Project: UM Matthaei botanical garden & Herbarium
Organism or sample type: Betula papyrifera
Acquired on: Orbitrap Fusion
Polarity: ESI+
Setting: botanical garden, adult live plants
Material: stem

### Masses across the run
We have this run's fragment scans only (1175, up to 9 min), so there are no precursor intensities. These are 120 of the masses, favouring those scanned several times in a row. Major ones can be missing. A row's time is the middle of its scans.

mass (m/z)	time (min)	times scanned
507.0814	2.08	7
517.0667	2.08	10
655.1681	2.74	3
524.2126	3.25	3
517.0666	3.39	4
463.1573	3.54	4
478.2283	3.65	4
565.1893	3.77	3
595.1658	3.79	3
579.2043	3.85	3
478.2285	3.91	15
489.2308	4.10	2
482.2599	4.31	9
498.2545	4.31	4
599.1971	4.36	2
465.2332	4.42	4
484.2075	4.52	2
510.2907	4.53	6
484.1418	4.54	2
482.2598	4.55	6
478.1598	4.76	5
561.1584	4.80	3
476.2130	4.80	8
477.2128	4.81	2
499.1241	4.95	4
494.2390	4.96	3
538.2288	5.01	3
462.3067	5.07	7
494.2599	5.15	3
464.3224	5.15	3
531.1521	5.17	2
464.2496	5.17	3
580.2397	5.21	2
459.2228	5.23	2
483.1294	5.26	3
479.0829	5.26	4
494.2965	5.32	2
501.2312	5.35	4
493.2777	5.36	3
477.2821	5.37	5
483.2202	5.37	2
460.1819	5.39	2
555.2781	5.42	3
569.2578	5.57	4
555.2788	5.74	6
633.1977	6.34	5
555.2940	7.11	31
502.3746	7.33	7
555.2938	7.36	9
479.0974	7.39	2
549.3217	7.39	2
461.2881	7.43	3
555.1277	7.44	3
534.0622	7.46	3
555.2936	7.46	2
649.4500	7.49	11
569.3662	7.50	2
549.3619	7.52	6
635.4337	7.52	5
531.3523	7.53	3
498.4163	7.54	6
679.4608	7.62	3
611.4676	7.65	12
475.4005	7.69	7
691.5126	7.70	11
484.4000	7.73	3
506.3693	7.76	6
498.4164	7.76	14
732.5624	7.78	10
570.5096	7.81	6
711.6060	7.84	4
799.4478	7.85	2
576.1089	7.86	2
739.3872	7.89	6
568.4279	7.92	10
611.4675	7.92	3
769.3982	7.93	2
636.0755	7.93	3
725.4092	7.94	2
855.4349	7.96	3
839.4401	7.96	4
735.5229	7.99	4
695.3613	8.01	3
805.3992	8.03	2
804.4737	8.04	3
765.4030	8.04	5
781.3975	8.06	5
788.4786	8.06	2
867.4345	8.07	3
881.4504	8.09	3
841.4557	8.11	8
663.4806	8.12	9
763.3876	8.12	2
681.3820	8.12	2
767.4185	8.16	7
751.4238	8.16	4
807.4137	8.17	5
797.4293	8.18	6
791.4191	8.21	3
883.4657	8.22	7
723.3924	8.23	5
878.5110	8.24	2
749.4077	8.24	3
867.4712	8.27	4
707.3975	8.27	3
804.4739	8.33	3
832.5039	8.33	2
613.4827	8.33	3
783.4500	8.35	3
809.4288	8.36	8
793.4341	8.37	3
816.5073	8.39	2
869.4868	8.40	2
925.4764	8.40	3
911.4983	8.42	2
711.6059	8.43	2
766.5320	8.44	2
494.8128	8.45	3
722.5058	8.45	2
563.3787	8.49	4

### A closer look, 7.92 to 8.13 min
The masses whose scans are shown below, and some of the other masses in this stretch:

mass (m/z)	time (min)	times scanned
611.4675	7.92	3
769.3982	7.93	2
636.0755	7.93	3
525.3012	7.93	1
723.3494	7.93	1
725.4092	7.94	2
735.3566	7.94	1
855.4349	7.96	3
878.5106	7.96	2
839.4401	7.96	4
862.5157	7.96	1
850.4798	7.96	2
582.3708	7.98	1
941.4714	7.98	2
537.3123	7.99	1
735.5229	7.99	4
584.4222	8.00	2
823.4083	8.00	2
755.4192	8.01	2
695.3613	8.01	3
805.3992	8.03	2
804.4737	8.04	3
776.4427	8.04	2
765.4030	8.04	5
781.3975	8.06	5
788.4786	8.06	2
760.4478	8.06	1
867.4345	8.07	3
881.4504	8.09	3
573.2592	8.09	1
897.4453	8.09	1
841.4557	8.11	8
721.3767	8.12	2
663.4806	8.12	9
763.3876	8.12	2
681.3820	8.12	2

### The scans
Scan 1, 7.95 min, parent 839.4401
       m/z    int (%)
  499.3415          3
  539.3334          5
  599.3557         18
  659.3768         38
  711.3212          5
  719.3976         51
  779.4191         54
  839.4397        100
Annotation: Best ion formula, uncertain: C41H68NaO16+.
Peak formulas, by exact mass:
- 539.3334 C31H48NaO6+
- 599.3557 C33H52NaO8+
- 659.3768 C35H56NaO10+
- 711.3212 C33H52NaO15+
- 779.4191 C39H64NaO14+
- 839.4397 precursor

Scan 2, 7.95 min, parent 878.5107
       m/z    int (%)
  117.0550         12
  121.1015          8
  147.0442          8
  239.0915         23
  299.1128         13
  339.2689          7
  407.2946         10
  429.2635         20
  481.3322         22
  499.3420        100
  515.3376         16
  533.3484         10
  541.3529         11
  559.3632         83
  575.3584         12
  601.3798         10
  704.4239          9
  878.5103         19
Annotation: Low-mass fragments fit 121.1015 C9H13+, 117.0550 C5H9O3+.

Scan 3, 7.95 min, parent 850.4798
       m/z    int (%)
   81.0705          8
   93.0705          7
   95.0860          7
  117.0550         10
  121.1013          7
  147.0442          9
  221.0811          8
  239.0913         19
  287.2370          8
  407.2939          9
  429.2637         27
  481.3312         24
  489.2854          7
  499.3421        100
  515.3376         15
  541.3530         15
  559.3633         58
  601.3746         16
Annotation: Low-mass fragments fit 121.1013 C9H13+, 117.0550 C5H9O3+, 95.0860 C7H11+, 93.0705 C7H9+, 81.0705 C6H9+.

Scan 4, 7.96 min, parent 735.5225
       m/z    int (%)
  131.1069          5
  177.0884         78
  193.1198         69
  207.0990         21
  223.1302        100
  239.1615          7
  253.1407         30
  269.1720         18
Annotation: Low-mass fragments fit 131.1069 C7H15O2+. Tentative formulas, best first: C37H76NaO12+, score 0.27.

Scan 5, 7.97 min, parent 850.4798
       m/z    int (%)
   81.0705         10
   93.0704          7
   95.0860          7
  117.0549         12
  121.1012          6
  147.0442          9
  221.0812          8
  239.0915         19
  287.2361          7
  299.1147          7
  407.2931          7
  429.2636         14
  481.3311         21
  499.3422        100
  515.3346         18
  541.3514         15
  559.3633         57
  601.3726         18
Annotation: Low-mass fragments fit 121.1012 C9H13+, 117.0549 C5H9O3+, 95.0860 C7H11+, 93.0704 C7H9+, 81.0705 C6H9+.

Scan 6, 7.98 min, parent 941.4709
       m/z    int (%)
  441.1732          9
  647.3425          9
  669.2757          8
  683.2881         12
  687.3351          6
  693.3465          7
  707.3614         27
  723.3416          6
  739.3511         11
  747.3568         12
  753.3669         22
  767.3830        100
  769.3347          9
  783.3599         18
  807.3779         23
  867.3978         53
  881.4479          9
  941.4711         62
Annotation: Best ion formula, uncertain: C45H74NaO19+.
Peak formulas, by exact mass:
- 441.1732 C19H30NaO10+
- 687.3351 C35H52NaO12+
- 747.3568 C37H56NaO14+
- 783.3599 C33H60NaO19+
- 807.3779 C39H60NaO16+
- 867.3978 C41H64NaO18+
- 881.4479 C43H70NaO17+
- 941.4711 precursor

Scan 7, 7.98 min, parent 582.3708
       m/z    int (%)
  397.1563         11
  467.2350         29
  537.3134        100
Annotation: Losses from the precursor: C2H7N to 537.3134. Tentative formulas, best first: C35H53NO4P+, score 0.21.

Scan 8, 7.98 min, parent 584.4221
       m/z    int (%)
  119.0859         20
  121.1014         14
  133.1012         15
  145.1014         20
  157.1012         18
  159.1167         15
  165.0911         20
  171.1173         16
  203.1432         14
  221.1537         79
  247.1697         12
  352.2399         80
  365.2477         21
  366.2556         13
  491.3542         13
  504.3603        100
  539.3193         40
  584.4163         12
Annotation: Low-mass fragments fit 171.1173 C13H15+, 159.1167 C12H15+, 157.1012 C12H13+, 145.1014 C11H13+, 133.1012 C10H13+, 121.1014 C9H13+, 119.0859 C9H11+.

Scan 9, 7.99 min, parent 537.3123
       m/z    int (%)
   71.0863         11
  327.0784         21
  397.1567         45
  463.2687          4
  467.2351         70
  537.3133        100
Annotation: Ion C33H46O4P+, likely [M+H]+ of C33H45O4P; structure open.
Peak formulas, by exact mass:
- 71.0863 C5H11+
- 327.0784 C18H16O4P+
- 397.1567 C23H26O4P+
- 467.2351 C28H36O4P+
- 537.3133 precursor
Possible structures for C33H45O4P [M+H]+ (probability):
- tris[4-(2-methylbutan-2-yl)phenyl] phosphate, CCC(C)(C)c1ccc(OP(=O)(Oc2ccc(C(C)(C)CC)cc2)Oc2ccc(C(C)(C)CC)cc2)cc1 49%
- tris[2-(2-methylbutan-2-yl)phenyl] phosphate, CCC(C)(C)c1ccccc1OP(=O)(Oc1ccccc1C(C)(C)CC)Oc1ccccc1C(C)(C)CC 5%
- something else 46%

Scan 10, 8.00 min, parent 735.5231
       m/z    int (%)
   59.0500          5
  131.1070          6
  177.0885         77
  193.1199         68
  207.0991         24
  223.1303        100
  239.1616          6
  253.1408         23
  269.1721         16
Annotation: Low-mass fragments fit 131.1070 C7H15O2+, 59.0500 C3H7O+. Tentative formulas, best first: C37H76NaO12+, score 0.21.

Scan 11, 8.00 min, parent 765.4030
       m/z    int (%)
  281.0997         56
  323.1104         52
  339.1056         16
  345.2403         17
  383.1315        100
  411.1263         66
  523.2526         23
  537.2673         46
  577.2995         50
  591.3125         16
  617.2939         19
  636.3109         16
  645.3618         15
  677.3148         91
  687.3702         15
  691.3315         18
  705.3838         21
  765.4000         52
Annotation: Best ion formula, uncertain: C38H62NaO14+. Another ion of the same compound would help confirm this.
Peak formulas, by exact mass:
- 281.0997 C12H18NaO6+
- 323.1104 C14H20NaO7+
- 339.1056 C14H20NaO8+
- 345.2403 C20H34NaO3+
- 383.1315 C16H24NaO9+
- 411.1263 C17H24NaO10+
- 591.3125 C30H48NaO10+
- 617.2939 C31H46NaO11+
- 636.3109 C31H49NaO12+•
- 677.3148 C33H50NaO13+
- 687.3702 C36H56NaO11+
- 691.3315 C34H52NaO13+
- 705.3838 C36H58NaO12+
- 765.4000 precursor

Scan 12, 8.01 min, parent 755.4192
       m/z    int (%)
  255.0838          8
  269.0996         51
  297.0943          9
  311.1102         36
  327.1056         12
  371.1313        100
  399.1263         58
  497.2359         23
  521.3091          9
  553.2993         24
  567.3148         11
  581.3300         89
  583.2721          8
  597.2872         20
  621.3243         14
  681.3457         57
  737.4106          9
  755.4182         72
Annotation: Tentative formulas, best first: C37H64NaO14+, score 0.51. Top candidate: [M+Na]+ of C37H64O14. Under C37H64NaO14+: assigned product ions: 737.4106 C37H62NaO13+, 681.3457 C33H54NaO13+, 621.3243 C31H50NaO11+, 597.2872 C28H46NaO12+, 583.2721 C27H44NaO12+, 497.2359 C23H38NaO10+, 399.1263 C16H24NaO10+, 371.1313 C15H24NaO9+, 327.1056 C13H20NaO8+, 311.1102 C13H20NaO7+, 297.0943 C12H18NaO7+, 269.0996 C11H18NaO6+, 255.0838 C10H16NaO6+.

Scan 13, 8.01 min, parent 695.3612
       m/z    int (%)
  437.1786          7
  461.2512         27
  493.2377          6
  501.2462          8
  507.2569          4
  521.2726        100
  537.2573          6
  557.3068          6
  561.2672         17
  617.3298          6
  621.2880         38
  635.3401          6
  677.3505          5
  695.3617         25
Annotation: Tentative formulas, best first: C34H56NaO13+, score 0.27.

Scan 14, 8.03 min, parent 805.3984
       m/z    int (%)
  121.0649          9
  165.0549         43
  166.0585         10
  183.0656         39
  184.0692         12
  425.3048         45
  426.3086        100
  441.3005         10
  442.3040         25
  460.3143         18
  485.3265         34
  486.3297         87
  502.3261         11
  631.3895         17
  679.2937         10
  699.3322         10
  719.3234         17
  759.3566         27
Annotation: Losses from the precursor: C2H6O to 759.3566. Low-mass fragments fit 121.0649 C8H9O+.

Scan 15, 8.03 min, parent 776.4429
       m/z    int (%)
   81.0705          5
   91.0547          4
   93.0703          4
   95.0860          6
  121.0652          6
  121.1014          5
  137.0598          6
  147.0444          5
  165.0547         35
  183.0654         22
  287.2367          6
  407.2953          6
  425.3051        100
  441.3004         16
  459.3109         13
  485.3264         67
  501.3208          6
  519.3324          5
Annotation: Low-mass fragments fit 121.0652 C8H9O+, 95.0860 C7H11+, 81.0705 C6H9+.

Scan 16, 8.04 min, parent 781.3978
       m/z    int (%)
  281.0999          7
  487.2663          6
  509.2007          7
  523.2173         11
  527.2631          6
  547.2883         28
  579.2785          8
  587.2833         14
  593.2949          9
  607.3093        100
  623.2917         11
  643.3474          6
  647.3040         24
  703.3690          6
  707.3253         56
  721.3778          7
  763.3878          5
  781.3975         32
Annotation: Best ion formula, uncertain: C38H62NaO15+. Another ion of the same compound would help confirm this.
Peak formulas, by exact mass:
- 281.0999 C12H18NaO6+
- 487.2663 C26H40NaO7+
- 527.2631 C28H40NaO8+
- 587.2833 C30H44NaO10+
- 647.3040 C32H48NaO12+
- 707.3253 C34H52NaO14+
- 721.3778 C36H58NaO13+
- 763.3878 C38H60NaO14+
- 781.3975 precursor

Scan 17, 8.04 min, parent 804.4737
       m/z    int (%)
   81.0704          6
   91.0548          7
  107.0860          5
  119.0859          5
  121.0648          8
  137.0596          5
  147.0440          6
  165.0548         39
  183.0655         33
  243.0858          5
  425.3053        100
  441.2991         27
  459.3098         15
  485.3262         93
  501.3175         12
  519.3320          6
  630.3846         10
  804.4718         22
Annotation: Best ion formula, uncertain: C40H70NO15+.
Peak formulas, by exact mass:
- 81.0704 C6H9+
- 91.0548 C7H7+
- 107.0860 C8H11+
- 119.0859 C9H11+
- 121.0648 C8H9O+
- 137.0596 C8H9O2+
- 147.0440 C9H7O2+
- 165.0548 C9H9O3+
- 183.0655 C9H11O4+
- 243.0858 C11H15O6+
- 425.3053 C28H41O3+
- 441.2991 C28H41O4+
- 459.3098 C28H43O5+
- 519.3320 C30H47O7+
- 630.3846 C32H56NO11+
- 804.4718 precursor

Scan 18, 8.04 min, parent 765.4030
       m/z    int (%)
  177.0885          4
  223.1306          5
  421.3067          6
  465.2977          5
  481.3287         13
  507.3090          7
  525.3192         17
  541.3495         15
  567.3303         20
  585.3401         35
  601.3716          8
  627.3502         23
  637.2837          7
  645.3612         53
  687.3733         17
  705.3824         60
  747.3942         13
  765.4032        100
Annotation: Best ion formula, uncertain: C38H62NaO14+. Another ion of the same compound would help confirm this.
Peak formulas, by exact mass:
- 177.0885 C9H14NaO2+
- 223.1306 C11H20NaO3+
- 421.3067 C27H42NaO2+
- 465.2977 C28H42NaO4+
- 481.3287 C29H46NaO4+
- 507.3090 C30H44NaO5+
- 525.3192 C30H46NaO6+
- 541.3495 C31H50NaO6+
- 567.3303 C32H48NaO7+
- 585.3401 C32H50NaO8+
- 637.2837 C30H46NaO13+
- 705.3824 C36H58NaO12+
- 747.3942 C38H60NaO13+
- 765.4032 precursor

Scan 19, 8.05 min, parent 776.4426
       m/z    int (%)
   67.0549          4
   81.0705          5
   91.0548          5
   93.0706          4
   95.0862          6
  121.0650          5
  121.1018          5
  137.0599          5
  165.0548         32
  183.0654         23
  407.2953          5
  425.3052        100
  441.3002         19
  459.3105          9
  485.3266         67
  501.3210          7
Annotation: Low-mass fragments fit 95.0862 C7H11+, 91.0548 C7H7+, 81.0705 C6H9+.

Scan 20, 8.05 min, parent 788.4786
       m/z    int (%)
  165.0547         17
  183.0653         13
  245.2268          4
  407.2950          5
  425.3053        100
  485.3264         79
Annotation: Best ion formula, uncertain: C40H70NO14+.
Peak formulas, by exact mass:
- 165.0547 C9H9O3+
- 183.0653 C9H11O4+
- 245.2268 C18H29+
- 407.2950 C28H39O2+
- 425.3053 C28H41O3+

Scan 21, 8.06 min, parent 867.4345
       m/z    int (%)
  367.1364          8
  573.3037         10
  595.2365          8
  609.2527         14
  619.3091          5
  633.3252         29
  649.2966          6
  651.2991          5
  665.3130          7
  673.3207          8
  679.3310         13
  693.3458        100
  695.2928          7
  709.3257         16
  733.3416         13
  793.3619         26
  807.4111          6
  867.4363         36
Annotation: Best ion formula, uncertain: C42H68NaO17+.
Peak formulas, by exact mass:
- 367.1364 C16H24NaO8+
- 665.3130 C32H50NaO13+
- 673.3207 C34H50NaO12+
- 695.2928 C32H48NaO15+
- 733.3416 C36H54NaO14+
- 793.3619 C38H58NaO16+
- 807.4111 C40H64NaO15+
- 867.4363 precursor

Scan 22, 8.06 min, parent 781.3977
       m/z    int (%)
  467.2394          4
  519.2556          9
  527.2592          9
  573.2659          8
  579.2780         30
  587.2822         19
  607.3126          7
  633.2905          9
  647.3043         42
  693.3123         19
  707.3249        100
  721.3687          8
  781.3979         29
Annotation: Best ion formula, uncertain: C38H62NaO15+. Another ion of the same compound would help confirm this.
Peak formulas, by exact mass:
- 467.2394 C26H36NaO6+
- 519.2556 C26H40NaO9+
- 573.2659 C29H42NaO10+
- 587.2822 C30H44NaO10+
- 633.2905 C31H46NaO12+
- 647.3043 C32H48NaO12+
- 693.3123 C33H50NaO14+
- 707.3249 C34H52NaO14+
- 781.3979 precursor

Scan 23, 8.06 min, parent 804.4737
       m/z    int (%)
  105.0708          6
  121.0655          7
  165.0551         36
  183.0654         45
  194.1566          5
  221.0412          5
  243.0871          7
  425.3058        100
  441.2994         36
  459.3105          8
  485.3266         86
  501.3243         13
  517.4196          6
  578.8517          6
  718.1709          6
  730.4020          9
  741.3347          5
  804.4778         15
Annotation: Best ion formula, uncertain: C40H70NO15+.
Peak formulas, by exact mass:
- 105.0708 C8H9+
- 121.0655 C8H9O+
- 165.0551 C9H9O3+
- 183.0654 C9H11O4+
- 243.0871 C11H15O6+
- 425.3058 C28H41O3+
- 441.2994 C28H41O4+
- 459.3105 C28H43O5+
- 730.4020 C36H60NO14+
- 804.4778 precursor

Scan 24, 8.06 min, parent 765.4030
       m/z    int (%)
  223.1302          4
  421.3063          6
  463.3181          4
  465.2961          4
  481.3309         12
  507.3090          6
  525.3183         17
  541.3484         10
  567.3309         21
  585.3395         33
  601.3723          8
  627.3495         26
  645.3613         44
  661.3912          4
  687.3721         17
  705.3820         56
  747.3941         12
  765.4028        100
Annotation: Best ion formula, uncertain: C38H62NaO14+. Another ion of the same compound would help confirm this.
Peak formulas, by exact mass:
- 223.1302 C11H20NaO3+
- 421.3063 C27H42NaO2+
- 463.3181 C29H44NaO3+
- 465.2961 C28H42NaO4+
- 507.3090 C30H44NaO5+
- 525.3183 C30H46NaO6+
- 541.3484 C31H50NaO6+
- 567.3309 C32H48NaO7+
- 585.3395 C32H50NaO8+
- 627.3495 C34H52NaO9+
- 661.3912 C35H58NaO10+
- 705.3820 C36H58NaO12+
- 747.3941 C38H60NaO13+
- 765.4028 precursor

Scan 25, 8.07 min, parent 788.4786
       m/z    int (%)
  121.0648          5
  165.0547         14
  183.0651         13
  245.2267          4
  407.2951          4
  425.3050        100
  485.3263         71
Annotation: Best ion formula, uncertain: C40H70NO14+.
Peak formulas, by exact mass:
- 121.0648 C8H9O+
- 165.0547 C9H9O3+
- 183.0651 C9H11O4+
- 245.2267 C18H29+
- 407.2951 C28H39O2+
- 425.3050 C28H41O3+

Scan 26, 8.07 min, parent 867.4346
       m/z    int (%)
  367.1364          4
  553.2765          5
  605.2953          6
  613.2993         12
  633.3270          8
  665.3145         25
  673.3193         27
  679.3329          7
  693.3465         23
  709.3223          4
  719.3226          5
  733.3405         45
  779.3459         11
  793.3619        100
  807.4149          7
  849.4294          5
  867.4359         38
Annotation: Best ion formula, uncertain: C42H68NaO17+.
Peak formulas, by exact mass:
- 367.1364 C16H24NaO8+
- 553.2765 C30H42NaO8+
- 613.2993 C32H46NaO10+
- 673.3193 C34H50NaO12+
- 709.3223 C30H54NaO17+
- 719.3226 C35H52NaO14+
- 733.3405 C36H54NaO14+
- 779.3459 C37H56NaO16+
- 793.3619 C38H58NaO16+
- 807.4149 C40H64NaO15+
- 849.4294 C42H66NaO16+
- 867.4359 precursor

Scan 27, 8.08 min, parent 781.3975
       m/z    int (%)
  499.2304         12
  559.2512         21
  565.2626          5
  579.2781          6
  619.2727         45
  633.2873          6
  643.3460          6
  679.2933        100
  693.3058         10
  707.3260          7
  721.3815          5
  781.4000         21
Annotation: Best ion formula, uncertain: C38H62NaO15+. Another ion of the same compound would help confirm this.
Peak formulas, by exact mass:
- 499.2304 C26H36NaO8+
- 559.2512 C28H40NaO10+
- 619.2727 C30H44NaO12+
- 633.2873 C31H46NaO12+
- 679.2933 C32H48NaO14+
- 707.3260 C34H52NaO14+
- 781.4000 precursor

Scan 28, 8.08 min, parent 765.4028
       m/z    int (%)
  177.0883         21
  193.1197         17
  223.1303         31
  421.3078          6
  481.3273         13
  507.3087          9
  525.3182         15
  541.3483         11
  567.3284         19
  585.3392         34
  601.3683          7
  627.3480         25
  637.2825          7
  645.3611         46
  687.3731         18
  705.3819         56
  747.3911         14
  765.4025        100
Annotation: Best ion formula, uncertain: C38H62NaO14+. Another ion of the same compound would help confirm this.
Peak formulas, by exact mass:
- 177.0883 C9H14NaO2+
- 193.1197 C10H18NaO2+
- 223.1303 C11H20NaO3+
- 421.3078 C27H42NaO2+
- 481.3273 C29H46NaO4+
- 507.3087 C30H44NaO5+
- 525.3182 C30H46NaO6+
- 541.3483 C31H50NaO6+
- 567.3284 C32H48NaO7+
- 585.3392 C32H50NaO8+
- 627.3480 C34H52NaO9+
- 637.2825 C30H46NaO13+
- 705.3819 C36H58NaO12+
- 747.3911 C38H60NaO13+
- 765.4025 precursor

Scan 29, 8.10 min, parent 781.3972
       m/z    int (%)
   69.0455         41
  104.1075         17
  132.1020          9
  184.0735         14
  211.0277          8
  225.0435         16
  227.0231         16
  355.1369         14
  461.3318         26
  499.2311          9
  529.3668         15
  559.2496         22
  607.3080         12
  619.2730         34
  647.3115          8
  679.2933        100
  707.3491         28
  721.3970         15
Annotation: Best ion formula, uncertain: C38H62NaO15+. Another ion of the same compound would help confirm this.
Peak formulas, by exact mass:
- 355.1369 C15H24NaO8+
- 499.2311 C26H36NaO8+
- 529.3668 C36H49O3+
- 559.2496 C28H40NaO10+
- 607.3080 C30H48NaO11+
- 619.2730 C30H44NaO12+
- 679.2933 C32H48NaO14+

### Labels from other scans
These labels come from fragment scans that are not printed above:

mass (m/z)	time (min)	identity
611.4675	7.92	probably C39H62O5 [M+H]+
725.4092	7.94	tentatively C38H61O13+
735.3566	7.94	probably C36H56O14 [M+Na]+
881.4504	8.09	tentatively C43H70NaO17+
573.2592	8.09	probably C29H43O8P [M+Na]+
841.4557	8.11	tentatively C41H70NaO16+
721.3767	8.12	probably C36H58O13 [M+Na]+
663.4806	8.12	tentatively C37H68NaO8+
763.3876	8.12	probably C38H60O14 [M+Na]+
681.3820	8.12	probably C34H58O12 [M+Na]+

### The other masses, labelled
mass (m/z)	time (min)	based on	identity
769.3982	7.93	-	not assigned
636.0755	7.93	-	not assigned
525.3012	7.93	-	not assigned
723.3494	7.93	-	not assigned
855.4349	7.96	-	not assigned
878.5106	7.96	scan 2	not assigned
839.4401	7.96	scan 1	tentatively C41H68NaO16+
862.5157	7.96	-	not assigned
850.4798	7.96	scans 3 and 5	not assigned
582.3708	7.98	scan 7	not assigned
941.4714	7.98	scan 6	tentatively C45H74NaO19+
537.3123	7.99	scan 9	probably C33H45O4P [M+H]+
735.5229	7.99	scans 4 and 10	not assigned
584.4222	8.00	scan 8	not assigned
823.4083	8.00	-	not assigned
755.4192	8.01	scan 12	not assigned
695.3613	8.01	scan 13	not assigned
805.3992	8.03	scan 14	not assigned
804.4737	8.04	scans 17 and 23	tentatively C40H70NO15+
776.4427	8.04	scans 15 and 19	not assigned
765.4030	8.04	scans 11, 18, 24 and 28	tentatively C38H62NaO14+
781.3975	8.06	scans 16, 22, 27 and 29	tentatively C38H62NaO15+
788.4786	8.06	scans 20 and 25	tentatively C40H70NO14+
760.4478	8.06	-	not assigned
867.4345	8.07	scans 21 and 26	tentatively C42H68NaO17+
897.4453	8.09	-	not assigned